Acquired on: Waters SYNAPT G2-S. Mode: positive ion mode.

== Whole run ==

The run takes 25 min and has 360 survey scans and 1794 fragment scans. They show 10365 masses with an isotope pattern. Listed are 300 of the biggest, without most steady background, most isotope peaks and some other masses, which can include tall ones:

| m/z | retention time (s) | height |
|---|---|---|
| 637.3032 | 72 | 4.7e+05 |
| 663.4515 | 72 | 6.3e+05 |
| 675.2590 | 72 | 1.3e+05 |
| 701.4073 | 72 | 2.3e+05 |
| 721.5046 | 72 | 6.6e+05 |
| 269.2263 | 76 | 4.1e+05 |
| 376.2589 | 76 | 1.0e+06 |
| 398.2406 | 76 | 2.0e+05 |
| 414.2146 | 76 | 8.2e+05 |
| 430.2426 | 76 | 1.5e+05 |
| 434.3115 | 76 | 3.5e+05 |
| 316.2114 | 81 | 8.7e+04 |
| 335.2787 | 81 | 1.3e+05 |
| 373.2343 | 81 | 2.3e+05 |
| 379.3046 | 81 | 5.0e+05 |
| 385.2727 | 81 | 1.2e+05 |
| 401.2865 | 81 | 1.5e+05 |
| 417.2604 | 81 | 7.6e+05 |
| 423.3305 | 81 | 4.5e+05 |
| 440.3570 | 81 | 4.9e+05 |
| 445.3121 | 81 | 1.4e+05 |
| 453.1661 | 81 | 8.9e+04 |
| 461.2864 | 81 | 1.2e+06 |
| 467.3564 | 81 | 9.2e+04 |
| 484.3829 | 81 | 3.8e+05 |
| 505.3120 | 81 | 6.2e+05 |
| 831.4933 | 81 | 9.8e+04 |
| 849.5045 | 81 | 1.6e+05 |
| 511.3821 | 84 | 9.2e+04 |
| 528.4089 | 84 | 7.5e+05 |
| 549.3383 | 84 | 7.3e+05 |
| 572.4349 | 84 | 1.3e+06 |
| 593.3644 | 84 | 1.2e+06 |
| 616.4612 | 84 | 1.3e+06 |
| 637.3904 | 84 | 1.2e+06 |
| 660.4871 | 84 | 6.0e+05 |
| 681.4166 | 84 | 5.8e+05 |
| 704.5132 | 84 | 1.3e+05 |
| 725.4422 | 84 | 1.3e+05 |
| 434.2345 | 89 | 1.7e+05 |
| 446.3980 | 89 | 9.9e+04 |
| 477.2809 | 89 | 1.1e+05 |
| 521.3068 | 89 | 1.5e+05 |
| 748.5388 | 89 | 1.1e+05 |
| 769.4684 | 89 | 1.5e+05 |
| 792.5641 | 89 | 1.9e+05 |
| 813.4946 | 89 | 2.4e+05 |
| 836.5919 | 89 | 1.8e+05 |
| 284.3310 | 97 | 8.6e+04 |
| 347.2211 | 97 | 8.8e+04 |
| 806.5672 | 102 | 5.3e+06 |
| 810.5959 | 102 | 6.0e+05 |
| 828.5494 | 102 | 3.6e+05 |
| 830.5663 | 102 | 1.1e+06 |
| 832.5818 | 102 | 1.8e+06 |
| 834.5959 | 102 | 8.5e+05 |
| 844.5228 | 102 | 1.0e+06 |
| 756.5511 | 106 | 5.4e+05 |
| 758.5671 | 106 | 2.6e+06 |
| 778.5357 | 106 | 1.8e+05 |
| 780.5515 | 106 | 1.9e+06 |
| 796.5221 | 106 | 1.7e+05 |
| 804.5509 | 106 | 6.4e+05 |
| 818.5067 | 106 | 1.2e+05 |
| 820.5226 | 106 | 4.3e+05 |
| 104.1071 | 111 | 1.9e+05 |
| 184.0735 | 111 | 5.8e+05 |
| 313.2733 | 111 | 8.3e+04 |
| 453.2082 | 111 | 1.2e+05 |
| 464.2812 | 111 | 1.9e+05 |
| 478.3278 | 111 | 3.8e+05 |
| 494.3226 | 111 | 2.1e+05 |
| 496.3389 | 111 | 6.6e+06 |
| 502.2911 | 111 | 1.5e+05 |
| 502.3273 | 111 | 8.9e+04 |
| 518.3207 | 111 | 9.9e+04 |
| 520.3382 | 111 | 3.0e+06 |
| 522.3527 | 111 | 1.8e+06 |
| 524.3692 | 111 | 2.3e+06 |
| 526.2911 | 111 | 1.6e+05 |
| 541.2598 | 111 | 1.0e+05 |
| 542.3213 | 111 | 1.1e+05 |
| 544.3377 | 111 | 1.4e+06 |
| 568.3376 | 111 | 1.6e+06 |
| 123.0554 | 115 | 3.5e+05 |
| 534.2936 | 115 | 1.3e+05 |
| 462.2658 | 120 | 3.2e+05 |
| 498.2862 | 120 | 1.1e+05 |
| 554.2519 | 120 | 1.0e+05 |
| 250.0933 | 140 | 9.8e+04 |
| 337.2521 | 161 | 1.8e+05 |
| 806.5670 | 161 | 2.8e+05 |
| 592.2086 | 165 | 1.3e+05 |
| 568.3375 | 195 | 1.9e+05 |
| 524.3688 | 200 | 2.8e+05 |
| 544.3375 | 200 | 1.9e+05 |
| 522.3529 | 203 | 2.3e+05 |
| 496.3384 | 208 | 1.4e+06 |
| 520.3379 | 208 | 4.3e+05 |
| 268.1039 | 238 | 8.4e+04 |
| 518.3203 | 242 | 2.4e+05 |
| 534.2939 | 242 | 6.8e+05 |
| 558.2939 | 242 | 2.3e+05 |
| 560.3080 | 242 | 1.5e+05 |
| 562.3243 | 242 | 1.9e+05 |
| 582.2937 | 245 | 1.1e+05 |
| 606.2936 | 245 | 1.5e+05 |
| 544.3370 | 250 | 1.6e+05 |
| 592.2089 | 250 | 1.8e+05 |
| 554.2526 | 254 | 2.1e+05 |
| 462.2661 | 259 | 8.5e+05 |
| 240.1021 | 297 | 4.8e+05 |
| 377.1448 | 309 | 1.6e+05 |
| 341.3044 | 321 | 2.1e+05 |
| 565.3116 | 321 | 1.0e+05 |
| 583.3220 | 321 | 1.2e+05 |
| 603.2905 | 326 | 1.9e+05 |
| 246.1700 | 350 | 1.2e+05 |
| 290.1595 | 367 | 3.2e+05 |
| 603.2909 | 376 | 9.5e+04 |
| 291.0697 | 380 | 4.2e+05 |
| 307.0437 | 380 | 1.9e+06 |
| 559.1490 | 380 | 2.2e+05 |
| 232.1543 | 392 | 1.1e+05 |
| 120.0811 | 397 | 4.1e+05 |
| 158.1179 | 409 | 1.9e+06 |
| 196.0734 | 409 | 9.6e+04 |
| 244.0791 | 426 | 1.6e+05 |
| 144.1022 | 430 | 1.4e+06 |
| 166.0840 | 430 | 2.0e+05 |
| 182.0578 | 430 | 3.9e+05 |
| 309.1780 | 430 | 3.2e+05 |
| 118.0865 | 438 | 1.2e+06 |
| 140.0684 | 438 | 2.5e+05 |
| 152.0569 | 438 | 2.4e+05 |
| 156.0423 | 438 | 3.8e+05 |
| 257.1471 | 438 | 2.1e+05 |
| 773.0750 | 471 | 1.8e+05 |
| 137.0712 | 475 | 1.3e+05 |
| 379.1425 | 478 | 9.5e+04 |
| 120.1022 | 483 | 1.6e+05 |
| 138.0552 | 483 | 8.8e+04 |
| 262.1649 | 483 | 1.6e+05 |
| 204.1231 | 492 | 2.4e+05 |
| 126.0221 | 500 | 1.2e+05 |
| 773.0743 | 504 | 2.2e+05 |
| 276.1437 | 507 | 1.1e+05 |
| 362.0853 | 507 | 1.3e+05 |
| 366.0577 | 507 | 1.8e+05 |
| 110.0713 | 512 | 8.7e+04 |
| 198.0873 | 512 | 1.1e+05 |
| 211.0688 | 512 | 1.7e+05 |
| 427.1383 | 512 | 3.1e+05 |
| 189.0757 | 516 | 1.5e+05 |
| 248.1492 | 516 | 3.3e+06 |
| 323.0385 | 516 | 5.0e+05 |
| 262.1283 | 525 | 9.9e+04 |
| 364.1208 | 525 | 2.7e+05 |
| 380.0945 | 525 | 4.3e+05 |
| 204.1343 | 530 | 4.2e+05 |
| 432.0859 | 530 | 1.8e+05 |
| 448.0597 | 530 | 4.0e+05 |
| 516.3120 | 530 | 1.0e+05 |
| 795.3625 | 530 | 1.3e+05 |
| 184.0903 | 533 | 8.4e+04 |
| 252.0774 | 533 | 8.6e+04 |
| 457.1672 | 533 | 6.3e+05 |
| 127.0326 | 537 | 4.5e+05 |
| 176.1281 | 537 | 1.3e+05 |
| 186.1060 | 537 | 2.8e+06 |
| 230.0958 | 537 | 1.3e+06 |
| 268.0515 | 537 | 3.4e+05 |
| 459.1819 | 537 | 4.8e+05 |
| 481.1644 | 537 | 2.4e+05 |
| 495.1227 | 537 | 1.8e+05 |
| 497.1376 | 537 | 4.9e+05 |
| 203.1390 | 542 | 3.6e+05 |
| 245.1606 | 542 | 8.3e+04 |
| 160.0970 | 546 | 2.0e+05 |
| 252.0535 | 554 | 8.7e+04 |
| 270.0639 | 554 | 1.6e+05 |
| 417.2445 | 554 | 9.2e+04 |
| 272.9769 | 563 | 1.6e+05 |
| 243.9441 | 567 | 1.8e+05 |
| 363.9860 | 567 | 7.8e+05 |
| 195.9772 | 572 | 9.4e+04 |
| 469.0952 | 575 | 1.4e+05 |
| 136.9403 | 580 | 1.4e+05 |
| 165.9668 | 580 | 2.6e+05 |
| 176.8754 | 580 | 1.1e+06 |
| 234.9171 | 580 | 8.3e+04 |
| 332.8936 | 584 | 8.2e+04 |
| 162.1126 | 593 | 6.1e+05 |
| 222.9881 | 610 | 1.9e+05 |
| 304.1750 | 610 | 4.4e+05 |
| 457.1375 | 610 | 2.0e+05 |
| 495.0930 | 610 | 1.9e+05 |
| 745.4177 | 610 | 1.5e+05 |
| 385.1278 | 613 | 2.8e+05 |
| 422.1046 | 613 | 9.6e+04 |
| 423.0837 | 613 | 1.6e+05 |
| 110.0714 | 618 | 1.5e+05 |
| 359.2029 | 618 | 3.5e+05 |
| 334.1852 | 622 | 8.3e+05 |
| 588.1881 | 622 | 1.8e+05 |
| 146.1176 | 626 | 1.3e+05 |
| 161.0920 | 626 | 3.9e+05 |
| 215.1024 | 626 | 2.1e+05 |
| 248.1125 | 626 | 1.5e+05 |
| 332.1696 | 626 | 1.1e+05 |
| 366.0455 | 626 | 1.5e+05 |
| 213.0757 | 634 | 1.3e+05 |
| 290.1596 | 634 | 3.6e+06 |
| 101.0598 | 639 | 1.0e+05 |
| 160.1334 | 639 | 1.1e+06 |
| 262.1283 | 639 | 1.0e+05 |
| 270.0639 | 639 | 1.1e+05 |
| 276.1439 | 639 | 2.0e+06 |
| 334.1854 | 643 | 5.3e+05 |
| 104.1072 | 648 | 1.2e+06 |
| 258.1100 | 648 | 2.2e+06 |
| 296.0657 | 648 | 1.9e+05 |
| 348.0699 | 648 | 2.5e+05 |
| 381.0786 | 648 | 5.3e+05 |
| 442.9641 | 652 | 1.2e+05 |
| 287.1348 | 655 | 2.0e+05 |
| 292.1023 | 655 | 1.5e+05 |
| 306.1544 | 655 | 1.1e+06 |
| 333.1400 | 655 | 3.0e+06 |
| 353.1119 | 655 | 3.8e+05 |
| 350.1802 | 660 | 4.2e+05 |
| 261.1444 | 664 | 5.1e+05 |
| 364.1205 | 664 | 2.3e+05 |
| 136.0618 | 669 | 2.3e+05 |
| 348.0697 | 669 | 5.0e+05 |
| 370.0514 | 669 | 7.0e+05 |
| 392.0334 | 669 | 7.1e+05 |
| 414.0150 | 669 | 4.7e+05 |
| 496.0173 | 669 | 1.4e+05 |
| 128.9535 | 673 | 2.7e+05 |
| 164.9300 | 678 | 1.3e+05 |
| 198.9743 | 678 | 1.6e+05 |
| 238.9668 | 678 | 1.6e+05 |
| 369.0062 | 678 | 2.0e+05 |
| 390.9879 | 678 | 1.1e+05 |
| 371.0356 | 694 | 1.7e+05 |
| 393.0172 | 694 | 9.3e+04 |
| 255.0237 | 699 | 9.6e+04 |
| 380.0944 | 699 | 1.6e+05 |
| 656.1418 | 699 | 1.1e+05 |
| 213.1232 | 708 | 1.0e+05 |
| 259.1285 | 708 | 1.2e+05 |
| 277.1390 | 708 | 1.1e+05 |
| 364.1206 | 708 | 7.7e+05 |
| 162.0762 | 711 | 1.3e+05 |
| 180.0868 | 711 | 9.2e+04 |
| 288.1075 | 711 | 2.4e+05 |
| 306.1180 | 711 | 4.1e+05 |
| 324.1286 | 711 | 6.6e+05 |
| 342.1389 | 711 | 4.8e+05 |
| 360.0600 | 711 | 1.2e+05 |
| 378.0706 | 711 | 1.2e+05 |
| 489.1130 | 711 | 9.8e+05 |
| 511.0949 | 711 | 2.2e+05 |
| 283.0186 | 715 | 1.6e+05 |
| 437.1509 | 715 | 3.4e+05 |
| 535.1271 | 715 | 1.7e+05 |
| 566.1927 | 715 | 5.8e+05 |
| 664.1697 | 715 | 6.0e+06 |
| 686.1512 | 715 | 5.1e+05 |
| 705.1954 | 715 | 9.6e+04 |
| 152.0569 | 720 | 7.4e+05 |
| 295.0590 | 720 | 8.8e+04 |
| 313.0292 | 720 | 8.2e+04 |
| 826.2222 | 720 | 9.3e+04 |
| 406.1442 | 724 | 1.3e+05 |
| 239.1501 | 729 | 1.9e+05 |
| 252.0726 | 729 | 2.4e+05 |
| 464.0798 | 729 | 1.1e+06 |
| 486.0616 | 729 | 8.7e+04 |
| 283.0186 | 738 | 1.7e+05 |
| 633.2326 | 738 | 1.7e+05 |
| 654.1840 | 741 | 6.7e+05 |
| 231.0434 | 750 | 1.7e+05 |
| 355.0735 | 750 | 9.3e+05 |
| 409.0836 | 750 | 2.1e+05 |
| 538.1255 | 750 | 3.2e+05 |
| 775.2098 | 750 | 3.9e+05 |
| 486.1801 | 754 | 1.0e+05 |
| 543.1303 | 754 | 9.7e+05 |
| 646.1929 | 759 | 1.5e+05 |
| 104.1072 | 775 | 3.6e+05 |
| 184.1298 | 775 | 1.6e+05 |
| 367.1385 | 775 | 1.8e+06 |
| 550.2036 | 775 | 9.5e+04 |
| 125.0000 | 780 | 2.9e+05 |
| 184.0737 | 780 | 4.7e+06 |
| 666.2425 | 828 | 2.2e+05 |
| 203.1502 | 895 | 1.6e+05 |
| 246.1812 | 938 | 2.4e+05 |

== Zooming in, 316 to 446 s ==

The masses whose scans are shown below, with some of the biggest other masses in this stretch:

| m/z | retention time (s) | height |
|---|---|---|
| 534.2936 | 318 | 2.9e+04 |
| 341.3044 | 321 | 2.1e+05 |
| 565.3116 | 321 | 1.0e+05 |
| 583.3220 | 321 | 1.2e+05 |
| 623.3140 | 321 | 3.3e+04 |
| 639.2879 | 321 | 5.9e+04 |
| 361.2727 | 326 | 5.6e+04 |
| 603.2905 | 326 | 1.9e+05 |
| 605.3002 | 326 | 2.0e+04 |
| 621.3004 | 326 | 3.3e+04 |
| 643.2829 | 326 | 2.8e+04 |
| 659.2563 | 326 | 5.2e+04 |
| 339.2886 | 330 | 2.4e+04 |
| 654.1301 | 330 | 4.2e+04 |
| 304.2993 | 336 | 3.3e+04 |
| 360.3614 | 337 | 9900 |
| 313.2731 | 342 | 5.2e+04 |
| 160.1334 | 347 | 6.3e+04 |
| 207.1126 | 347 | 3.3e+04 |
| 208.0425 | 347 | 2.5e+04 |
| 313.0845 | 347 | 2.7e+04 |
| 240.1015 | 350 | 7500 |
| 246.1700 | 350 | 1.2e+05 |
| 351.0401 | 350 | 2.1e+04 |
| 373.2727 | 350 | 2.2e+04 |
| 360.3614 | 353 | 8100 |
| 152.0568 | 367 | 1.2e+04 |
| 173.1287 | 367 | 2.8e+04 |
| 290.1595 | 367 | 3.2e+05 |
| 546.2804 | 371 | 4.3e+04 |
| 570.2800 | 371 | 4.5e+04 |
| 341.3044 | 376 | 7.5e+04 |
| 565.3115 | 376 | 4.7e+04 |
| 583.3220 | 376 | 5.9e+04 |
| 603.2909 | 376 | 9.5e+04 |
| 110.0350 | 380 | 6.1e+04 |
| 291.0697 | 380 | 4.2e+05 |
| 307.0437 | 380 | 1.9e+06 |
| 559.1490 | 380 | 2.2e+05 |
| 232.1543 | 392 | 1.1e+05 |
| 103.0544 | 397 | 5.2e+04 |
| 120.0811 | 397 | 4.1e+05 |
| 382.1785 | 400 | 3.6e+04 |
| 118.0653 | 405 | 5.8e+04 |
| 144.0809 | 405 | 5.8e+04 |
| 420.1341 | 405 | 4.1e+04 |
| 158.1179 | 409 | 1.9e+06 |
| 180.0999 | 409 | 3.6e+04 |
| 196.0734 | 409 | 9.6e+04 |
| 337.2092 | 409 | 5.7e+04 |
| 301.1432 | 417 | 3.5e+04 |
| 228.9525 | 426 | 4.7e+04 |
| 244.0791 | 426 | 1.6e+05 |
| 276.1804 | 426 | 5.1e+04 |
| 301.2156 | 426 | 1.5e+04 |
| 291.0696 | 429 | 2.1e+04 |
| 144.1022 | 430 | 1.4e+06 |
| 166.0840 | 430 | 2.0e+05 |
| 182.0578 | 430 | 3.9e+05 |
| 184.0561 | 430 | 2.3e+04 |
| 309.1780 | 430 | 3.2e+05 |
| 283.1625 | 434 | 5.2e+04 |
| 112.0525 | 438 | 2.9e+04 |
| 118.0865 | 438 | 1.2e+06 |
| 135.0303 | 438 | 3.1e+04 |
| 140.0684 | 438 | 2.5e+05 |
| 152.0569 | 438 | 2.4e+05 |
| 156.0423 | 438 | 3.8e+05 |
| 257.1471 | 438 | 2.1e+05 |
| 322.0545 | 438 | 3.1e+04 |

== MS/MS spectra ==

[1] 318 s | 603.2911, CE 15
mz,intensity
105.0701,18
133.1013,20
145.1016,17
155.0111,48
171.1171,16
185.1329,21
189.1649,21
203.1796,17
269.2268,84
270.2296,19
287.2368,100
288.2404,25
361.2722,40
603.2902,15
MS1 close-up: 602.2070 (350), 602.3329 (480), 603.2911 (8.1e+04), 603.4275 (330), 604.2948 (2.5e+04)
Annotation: Tentative composition C29H48O11P+. Confidence 0.73.
Annotated peaks: 105.0701 C8H9+ | 133.1013 C10H13+ | 145.1016 C11H13+ | 155.0111 C3H8O5P+ | 171.1171 C13H15+ | 185.1329 C14H17+ | 189.1649 C14H21+ | 203.1796 C15H23+ | 269.2268 C20H29+ | 287.2368 C20H31O+ | 361.2722 C23H37O3+ | 603.2902 precursor

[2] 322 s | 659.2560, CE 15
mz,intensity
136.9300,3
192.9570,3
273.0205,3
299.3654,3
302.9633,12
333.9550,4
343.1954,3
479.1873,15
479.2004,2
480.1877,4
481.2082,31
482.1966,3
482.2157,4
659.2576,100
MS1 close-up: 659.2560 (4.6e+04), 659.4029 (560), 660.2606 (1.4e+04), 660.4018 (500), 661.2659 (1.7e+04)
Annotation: Tentative composition C29H49KO12P+. This ion alone may not settle the call.

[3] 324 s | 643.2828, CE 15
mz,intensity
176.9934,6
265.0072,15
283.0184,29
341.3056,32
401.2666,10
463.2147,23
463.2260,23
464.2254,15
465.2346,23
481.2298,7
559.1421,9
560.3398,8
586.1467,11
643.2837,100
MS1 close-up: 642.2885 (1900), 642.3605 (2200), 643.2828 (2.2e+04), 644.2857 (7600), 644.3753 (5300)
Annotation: Comes out with scan 2, and together they fit one molecule, C29H49O12P, as [M+K]+ there and [M+Na]+ here. So this ion is probably C29H49NaO12P+.

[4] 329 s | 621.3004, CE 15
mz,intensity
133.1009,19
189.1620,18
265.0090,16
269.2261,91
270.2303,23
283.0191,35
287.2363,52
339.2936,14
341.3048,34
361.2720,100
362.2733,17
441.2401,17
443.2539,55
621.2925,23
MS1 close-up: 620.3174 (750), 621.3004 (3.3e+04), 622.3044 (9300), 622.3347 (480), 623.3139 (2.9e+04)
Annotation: Comes out with scan 2, and the two masses fit one molecule, C29H49O12P, as [M+K]+ there and [M+H]+ here. Likely the lipid LPI 20:4 (C29H49O12P, [M+H]+). Confidence 0.77.
Annotated peaks: 133.1009 C10H13+ | 269.2261 C20H29+ | 287.2363 C20H31O+ | 341.3048 C21H41O3+ | 361.2720 C23H37O3+ | 441.2401 C23H38O6P+ | 443.2539 C23H40O6P+

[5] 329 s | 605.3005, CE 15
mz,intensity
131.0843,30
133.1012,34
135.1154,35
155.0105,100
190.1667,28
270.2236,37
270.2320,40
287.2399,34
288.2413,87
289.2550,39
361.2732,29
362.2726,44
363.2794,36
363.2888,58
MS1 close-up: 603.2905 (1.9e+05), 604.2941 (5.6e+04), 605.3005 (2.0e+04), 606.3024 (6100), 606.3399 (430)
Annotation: Tentative composition C27H51NaO11P+. This ion alone may not settle the call. Confidence 0.79.
Annotated peaks: 133.1012 C10H13+

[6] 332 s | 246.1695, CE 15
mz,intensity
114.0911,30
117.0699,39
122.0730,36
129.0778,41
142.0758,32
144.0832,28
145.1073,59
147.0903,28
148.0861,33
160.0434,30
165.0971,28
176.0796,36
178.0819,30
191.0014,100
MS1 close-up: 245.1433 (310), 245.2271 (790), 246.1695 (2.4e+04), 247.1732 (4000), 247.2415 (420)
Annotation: Tentative composition C12H24NO4+. A better scan would help confirm this. Much of the strong signal is not assigned to this ion.

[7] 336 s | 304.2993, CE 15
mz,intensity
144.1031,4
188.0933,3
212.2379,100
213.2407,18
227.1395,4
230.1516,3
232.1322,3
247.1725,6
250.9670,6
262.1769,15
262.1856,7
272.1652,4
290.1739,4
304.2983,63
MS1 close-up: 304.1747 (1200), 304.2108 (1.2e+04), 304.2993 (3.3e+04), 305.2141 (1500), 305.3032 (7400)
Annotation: Tentatively Benzododecinium, CCCCCCCCCCCC[N+](C)(C)Cc1ccccc1 or a related isomer (C21H38N, [M]+). Confidence 0.58. Likely class: Benzene and substituted derivatives.
Annotated peaks: 212.2379 C14H30N+ (C7H8 lost) | 304.2983 precursor

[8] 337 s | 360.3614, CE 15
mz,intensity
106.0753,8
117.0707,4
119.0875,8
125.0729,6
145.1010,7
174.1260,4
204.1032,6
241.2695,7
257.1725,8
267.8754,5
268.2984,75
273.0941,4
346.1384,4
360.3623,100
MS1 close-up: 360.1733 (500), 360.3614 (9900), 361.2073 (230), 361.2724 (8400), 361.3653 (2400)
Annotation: Tentatively Cetalkonium, CCCCCCCCCCCCCCCC[N+](C)(C)Cc1ccccc1 or a related isomer (C25H46N, [M]+). Confidence 0.58. Likely class: Benzene and substituted derivatives.
Annotated peaks: 117.0707 C9H9+ | 145.1010 C11H13+ | 268.2984 C18H38N+ (C7H8 lost) | 360.3623 precursor

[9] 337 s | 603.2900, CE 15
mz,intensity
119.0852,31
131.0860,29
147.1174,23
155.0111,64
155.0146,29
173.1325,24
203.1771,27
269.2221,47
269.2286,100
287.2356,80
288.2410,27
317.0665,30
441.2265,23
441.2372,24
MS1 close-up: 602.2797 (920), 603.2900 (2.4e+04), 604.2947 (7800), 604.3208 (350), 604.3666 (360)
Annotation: Appears at about the same time as scan 4, and the two masses fit one molecule, C29H49O12P, as [M+H]+ there and [M+H-H2O]+ here. From this scan alone: Mass differences fit C6H10O5 to 441.2372. Low-mass fragments fit 173.1325 C13H17+, 147.1174 C11H15+, 131.0860 C10H11+, 119.0852 C9H11+. No formula scored well. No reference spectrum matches.

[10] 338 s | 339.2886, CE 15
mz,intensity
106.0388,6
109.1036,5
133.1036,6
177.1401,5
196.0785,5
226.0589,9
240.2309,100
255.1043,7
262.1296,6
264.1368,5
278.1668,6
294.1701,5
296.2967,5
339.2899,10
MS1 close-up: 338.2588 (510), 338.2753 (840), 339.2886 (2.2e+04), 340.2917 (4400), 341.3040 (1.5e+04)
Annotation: Tentative composition C21H39O3+. May be an in-source fragment. Much of the strong signal is not assigned to this ion.

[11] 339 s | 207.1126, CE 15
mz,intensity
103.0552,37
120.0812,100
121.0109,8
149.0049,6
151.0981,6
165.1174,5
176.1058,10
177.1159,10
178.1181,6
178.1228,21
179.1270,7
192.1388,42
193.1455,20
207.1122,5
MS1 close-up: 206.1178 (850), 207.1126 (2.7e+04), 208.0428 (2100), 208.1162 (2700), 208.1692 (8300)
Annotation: Tentative composition C11H15N2O2+. The call may need more than this one scan. Confidence 0.78.
Annotated peaks: 103.0552 C8H7+ | 120.0812 C8H10N+ (C3H5NO2 lost) | 207.1122 precursor

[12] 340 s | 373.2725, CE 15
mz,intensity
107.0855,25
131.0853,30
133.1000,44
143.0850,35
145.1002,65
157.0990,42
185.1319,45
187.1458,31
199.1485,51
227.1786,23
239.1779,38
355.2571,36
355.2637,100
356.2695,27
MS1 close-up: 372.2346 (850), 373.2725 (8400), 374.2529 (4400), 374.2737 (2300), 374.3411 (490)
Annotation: [M+H-2H2O]+ of C24H40O5: cholic acid, CC(CCC(=O)O)C1CCC2C3C(O)CC4CC(O)CCC4(C)C3CC(O)C12C, or an isomer much like it.

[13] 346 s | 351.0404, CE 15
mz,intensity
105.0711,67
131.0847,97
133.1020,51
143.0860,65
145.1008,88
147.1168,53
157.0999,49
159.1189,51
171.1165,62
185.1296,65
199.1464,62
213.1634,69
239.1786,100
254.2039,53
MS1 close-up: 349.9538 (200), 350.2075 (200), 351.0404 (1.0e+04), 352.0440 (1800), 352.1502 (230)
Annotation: Tentative composition C13H16KN2O5S+. This ion alone may not settle the call.

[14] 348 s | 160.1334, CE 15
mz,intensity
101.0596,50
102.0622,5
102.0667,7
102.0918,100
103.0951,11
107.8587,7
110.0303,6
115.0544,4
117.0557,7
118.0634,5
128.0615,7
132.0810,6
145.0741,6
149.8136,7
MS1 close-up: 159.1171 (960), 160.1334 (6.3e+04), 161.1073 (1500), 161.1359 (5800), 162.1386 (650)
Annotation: Ion formula C8H18NO2+; adduct and structure open. A better scan would help confirm this. Confidence 0.97.
Annotated peaks: 101.0596 C5H9O2+ (C3H9N lost) | 102.0918 C5H12NO+ (C3H6O lost)

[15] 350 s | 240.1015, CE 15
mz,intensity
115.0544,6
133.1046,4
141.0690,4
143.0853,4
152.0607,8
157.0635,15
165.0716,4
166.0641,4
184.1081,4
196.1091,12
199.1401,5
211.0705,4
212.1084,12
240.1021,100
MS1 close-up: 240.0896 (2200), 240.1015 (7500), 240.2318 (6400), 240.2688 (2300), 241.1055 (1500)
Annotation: Tentative composition C15H14NO2+. A better scan would help confirm this. The spectrum may be mixed.

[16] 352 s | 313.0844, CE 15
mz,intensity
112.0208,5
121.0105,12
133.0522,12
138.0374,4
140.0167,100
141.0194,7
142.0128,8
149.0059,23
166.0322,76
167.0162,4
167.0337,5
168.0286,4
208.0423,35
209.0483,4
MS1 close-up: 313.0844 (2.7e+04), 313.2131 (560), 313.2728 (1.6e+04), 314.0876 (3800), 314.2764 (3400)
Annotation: Likely Acetaminophen mercapturate, CC(=O)Nc1ccc(O)c(SCC(NC(C)=O)C(=O)O)c1 (C13H16N2O5S, [M+H]+). Confidence 0.78. Likely class: Carboxylic acids and derivatives.
Ranked candidates for C13H16N2O5S [M+H]+: Acetaminophen mercapturate, CC(=O)Nc1ccc(O)c(SCC(NC(C)=O)C(=O)O)c1 (78%) | not listed (22%)
Annotated peaks: 112.0208 C5H6NS+ | 121.0105 C7H5S+ | 133.0522 C8H7NO+• | 140.0167 C6H6NOS+ | 142.0128 C5H4NO4+ | 149.0059 C8H5OS+ | 166.0322 C8H8NOS+ | 167.0162 C8H7O2S+ | 208.0423 C10H10NO2S+

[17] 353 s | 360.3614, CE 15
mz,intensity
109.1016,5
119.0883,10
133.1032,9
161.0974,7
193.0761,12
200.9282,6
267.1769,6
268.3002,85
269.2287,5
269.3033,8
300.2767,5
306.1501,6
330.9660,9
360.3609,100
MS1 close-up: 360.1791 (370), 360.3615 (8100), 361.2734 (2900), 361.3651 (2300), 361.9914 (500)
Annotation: Tentatively Cetalkonium, CCCCCCCCCCCCCCCC[N+](C)(C)Cc1ccccc1 or a related isomer (C25H46N, [M]+). Confidence 0.58. Likely class: Benzene and substituted derivatives.
Annotated peaks: 109.1016 C8H13+ | 268.3002 C18H38N+ (C7H8 lost) | 360.3609 precursor

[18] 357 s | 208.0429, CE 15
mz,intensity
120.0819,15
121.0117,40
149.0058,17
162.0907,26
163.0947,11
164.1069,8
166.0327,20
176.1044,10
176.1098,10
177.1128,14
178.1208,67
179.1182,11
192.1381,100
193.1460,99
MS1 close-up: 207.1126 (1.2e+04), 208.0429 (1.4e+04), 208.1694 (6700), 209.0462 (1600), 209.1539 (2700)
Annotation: Tentative composition C10H10NO2S+. The call may need more than this one scan. Much of the strong signal is not assigned to this ion.

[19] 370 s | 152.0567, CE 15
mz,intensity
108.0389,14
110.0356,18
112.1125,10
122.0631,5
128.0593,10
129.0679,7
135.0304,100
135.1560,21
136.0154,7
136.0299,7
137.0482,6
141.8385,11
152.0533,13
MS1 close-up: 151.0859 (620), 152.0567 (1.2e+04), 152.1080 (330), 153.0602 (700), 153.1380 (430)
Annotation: Mass differences fit NH3 to 135.0304. No formula scored well. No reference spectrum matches.

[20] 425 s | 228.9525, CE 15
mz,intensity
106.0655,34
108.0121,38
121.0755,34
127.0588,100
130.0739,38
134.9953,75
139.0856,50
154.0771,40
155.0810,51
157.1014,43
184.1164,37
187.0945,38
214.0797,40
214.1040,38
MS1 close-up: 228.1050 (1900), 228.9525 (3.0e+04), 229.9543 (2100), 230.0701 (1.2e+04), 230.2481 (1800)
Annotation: No formula scored well. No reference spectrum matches.

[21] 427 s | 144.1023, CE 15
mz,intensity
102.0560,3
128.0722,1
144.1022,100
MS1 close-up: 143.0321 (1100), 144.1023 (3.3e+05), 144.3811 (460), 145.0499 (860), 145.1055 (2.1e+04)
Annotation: Tentative composition C7H14NO2+. A better scan would help confirm this. Confidence 0.87.
Annotated peaks: 102.0560 C4H8NO2+ (C3H6 lost) | 144.1022 precursor

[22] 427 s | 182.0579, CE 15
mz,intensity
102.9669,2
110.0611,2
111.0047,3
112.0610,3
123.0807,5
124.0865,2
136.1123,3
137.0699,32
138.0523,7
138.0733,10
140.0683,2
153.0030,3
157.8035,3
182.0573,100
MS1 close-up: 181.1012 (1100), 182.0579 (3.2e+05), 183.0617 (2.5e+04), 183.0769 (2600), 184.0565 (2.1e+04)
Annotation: Comes out with scan 21, and together they fit one molecule, C7H13NO2, as [M+H]+ there and [M+K]+ here. The ion is then C7H13KNO2+.

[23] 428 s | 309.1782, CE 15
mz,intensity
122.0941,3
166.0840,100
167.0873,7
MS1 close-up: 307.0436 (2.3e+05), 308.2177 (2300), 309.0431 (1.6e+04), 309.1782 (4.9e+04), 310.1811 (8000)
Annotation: Comes out with scan 21, and the two masses fit one molecule, C7H13NO2, as [M+H]+ there and [2M+Na]+ here. The ion is then C14H26N2NaO4+.
Annotated peaks: 166.0840 C7H13NNaO2+

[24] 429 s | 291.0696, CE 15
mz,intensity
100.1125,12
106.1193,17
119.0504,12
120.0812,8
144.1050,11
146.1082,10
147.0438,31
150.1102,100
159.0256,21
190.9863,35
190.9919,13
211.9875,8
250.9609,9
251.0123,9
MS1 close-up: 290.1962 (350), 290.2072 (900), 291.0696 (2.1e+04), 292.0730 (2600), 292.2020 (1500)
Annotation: Ion formula C10H12N4NaO5+; adduct and structure open. A better scan would help confirm this. Much of the strong signal is not assigned to this ion.

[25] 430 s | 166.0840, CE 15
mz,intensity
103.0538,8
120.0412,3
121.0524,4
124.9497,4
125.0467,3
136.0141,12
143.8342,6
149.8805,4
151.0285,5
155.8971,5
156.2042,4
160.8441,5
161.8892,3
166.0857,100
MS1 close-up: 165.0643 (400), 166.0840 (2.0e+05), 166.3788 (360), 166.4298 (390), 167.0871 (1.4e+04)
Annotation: Appears at about the same time as scan 21, and the two masses fit one molecule, C7H13NO2, as [M+H]+ there and [M+Na]+ here. Without that clue: Low-mass fragments fit 103.0538 C8H7+. No formula scored well. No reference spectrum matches.

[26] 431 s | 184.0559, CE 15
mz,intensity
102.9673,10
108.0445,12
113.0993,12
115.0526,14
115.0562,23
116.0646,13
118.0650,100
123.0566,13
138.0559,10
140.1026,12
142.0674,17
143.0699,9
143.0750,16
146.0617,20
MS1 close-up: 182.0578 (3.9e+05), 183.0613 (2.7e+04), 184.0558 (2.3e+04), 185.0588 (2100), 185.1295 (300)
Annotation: No formula scored well. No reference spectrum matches.

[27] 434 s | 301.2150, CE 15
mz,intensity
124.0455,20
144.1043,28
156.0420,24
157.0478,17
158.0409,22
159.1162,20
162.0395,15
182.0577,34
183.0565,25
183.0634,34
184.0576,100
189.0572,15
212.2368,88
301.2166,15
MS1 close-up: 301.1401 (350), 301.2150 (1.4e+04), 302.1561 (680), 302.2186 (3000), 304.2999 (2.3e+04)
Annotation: Tentative composition C20H29O2+. Much of the strong signal is not assigned to this ion.

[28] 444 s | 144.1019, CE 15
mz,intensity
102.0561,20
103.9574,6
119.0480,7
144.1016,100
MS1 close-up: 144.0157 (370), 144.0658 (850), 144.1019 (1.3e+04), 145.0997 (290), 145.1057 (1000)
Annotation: Tentative composition C7H14NO2+. Confidence 0.81.
Annotated peaks: 102.0561 C4H8NO2+ (C3H6 lost) | 144.1016 precursor

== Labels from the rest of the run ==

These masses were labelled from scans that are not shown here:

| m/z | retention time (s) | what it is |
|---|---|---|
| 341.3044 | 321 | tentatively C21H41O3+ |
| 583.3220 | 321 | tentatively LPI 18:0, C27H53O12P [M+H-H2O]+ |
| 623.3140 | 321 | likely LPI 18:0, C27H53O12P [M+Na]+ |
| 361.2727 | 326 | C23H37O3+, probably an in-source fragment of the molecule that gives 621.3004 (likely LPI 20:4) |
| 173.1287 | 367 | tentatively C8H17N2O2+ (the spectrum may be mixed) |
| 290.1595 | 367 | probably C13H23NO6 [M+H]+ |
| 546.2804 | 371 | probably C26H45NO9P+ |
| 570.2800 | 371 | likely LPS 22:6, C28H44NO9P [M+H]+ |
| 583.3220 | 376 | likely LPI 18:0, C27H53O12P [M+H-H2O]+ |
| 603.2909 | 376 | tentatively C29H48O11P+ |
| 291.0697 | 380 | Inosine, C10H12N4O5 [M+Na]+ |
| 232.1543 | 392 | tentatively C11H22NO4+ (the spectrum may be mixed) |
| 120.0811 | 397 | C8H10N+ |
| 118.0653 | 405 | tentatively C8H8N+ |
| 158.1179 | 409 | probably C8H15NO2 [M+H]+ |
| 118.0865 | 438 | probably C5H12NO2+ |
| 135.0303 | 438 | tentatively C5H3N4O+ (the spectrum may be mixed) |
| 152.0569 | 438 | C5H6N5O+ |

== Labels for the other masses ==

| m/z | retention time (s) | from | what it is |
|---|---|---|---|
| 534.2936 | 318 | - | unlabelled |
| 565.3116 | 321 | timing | probably [M+H-2H2O]+ of the molecule that gives 583.3220 (tentatively LPI 18:0) |
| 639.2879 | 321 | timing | probably [M+K]+ of the molecule that gives 623.3140 (likely LPI 18:0) |
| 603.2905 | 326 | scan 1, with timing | probably [M+H-H2O]+ of the molecule that gives 621.3004 (likely LPI 20:4) |
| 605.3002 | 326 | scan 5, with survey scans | probably an isotope peak of 603.2905, and not the ion that its scan alone suggests |
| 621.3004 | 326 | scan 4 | likely LPI 20:4, C29H49O12P [M+H]+ |
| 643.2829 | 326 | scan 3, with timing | probably [M+Na]+ of the molecule that gives 621.3004 (likely LPI 20:4) |
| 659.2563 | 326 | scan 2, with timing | probably [M+K]+ of the molecule that gives 621.3004 (likely LPI 20:4) |
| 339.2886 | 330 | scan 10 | tentatively C21H39O3+ (the spectrum may be mixed) |
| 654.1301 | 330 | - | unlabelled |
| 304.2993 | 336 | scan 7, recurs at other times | tentatively Benzododecinium or an isomer, C21H38N [M]+, usually a lab contaminant (perhaps background, or a peak's tail) |
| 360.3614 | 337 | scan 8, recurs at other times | tentatively Cetalkonium or an isomer, C25H46N [M]+, usually a lab contaminant (perhaps background, or a peak's tail) |
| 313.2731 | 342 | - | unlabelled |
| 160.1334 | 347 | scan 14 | probably C8H18NO2+ |
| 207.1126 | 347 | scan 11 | tentatively C11H15N2O2+ |
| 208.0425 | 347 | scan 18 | tentatively C10H10NO2S+ (the spectrum may be mixed) |
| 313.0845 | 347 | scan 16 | likely Acetaminophen mercapturate, C13H16N2O5S [M+H]+ |
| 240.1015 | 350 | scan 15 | tentatively C15H14NO2+ (the spectrum may be mixed) |
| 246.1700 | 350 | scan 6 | tentatively C12H24NO4+ (the spectrum may be mixed) |
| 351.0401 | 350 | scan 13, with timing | probably [M+K]+ of the molecule that gives 313.0845 (likely Acetaminophen mercapturate) |
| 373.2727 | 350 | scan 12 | likely cholic acid or an isomer, C24H40O5 [M+H-2H2O]+ |
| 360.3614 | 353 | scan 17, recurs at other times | tentatively Cetalkonium or an isomer, C25H46N [M]+, usually a lab contaminant (perhaps background, or a peak's tail) |
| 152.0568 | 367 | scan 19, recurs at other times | unlabelled (perhaps background, or a peak's tail) |
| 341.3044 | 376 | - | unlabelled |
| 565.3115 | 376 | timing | probably [M+H-2H2O]+ of the molecule that gives 583.3220 (likely LPI 18:0) |
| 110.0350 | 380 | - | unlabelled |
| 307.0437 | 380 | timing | probably [M+K]+ of the molecule that gives 291.0697 (Inosine) |
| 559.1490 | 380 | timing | probably [2M+Na]+ of the molecule that gives 291.0697 (Inosine) |
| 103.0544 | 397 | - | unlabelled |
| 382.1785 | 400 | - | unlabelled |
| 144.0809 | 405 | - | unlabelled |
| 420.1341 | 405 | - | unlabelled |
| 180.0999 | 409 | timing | probably [M+Na]+ of the molecule that gives 158.1179 (C8H15NO2) |
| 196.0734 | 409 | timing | probably [M+K]+ of the molecule that gives 158.1179 (C8H15NO2) |
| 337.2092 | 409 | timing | probably [2M+Na]+ of the molecule that gives 158.1179 (C8H15NO2) |
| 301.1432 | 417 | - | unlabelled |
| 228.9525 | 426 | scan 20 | unlabelled |
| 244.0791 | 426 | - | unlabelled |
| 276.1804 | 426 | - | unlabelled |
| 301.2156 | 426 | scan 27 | tentatively C20H29O2+ (the spectrum may be mixed) |
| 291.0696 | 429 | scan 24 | probably C10H12N4NaO5+ (the spectrum may be mixed) |
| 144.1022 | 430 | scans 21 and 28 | tentatively C7H14NO2+, which with 166.0840, 182.0578 and 309.1780 fits [M+H]+ of C7H13NO2 |
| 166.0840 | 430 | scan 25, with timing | probably [M+Na]+ of the molecule that gives 144.1022 (tentatively C7H13NO2) |
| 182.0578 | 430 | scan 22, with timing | probably [M+K]+ of the molecule that gives 144.1022 (tentatively C7H13NO2) |
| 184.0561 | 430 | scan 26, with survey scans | probably an isotope peak of 182.0578 |
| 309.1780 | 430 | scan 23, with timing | probably [2M+Na]+ of the molecule that gives 144.1022 (tentatively C7H13NO2) |
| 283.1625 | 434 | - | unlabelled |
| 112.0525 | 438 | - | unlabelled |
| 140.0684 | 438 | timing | probably [M+Na]+ of the molecule that gives 118.0865 (C5H11NO2) |
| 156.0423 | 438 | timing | probably [M+K]+ of the molecule that gives 118.0865 (C5H11NO2) |
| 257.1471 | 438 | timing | probably [2M+Na]+ of the molecule that gives 118.0865 (C5H11NO2) |
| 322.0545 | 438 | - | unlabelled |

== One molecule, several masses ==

- At 321 s, 2 masses probably come from one molecule, likely LPI 18:0 (C27H53O12P): 623.3140 [M+Na]+ and 639.2879 [M+K]+.
- At 321 s, 2 masses probably come from one molecule, tentatively LPI 18:0 (C27H53O12P): 583.3220 [M+H-H2O]+ and 565.3116 [M+H-2H2O]+.
- At 326 s, 5 masses probably come from one molecule, likely LPI 20:4 (C29H49O12P): 621.3004 [M+H]+, 643.2829 [M+Na]+, 659.2563 [M+K]+, 603.2905 [M+H-H2O]+ and 361.2727 fragment.
- At 347 s, 2 masses probably come from one molecule, likely Acetaminophen mercapturate (C13H16N2O5S): 313.0845 [M+H]+ and 351.0401 [M+K]+.
- At 376 s, 2 masses probably come from one molecule, likely LPI 18:0 (C27H53O12P): 583.3220 [M+H-H2O]+ and 565.3115 [M+H-2H2O]+.
- At 380 s, 3 masses probably come from one molecule, Inosine (C10H12N4O5): 291.0697 [M+Na]+, 307.0437 [M+K]+ and 559.1490 [2M+Na]+.
- At 409 s, 4 masses probably come from one molecule, C8H15NO2: 158.1179 [M+H]+, 180.0999 [M+Na]+, 196.0734 [M+K]+ and 337.2092 [2M+Na]+.
- At 430 s, 4 masses probably come from one molecule, C7H13NO2: 144.1022 [M+H]+, 166.0840 [M+Na]+, 182.0578 [M+K]+ and 309.1780 [2M+Na]+.
- At 438 s, 4 masses probably come from one molecule, C5H11NO2: 118.0865 [M+H]+, 140.0684 [M+Na]+, 156.0423 [M+K]+ and 257.1471 [2M+Na]+.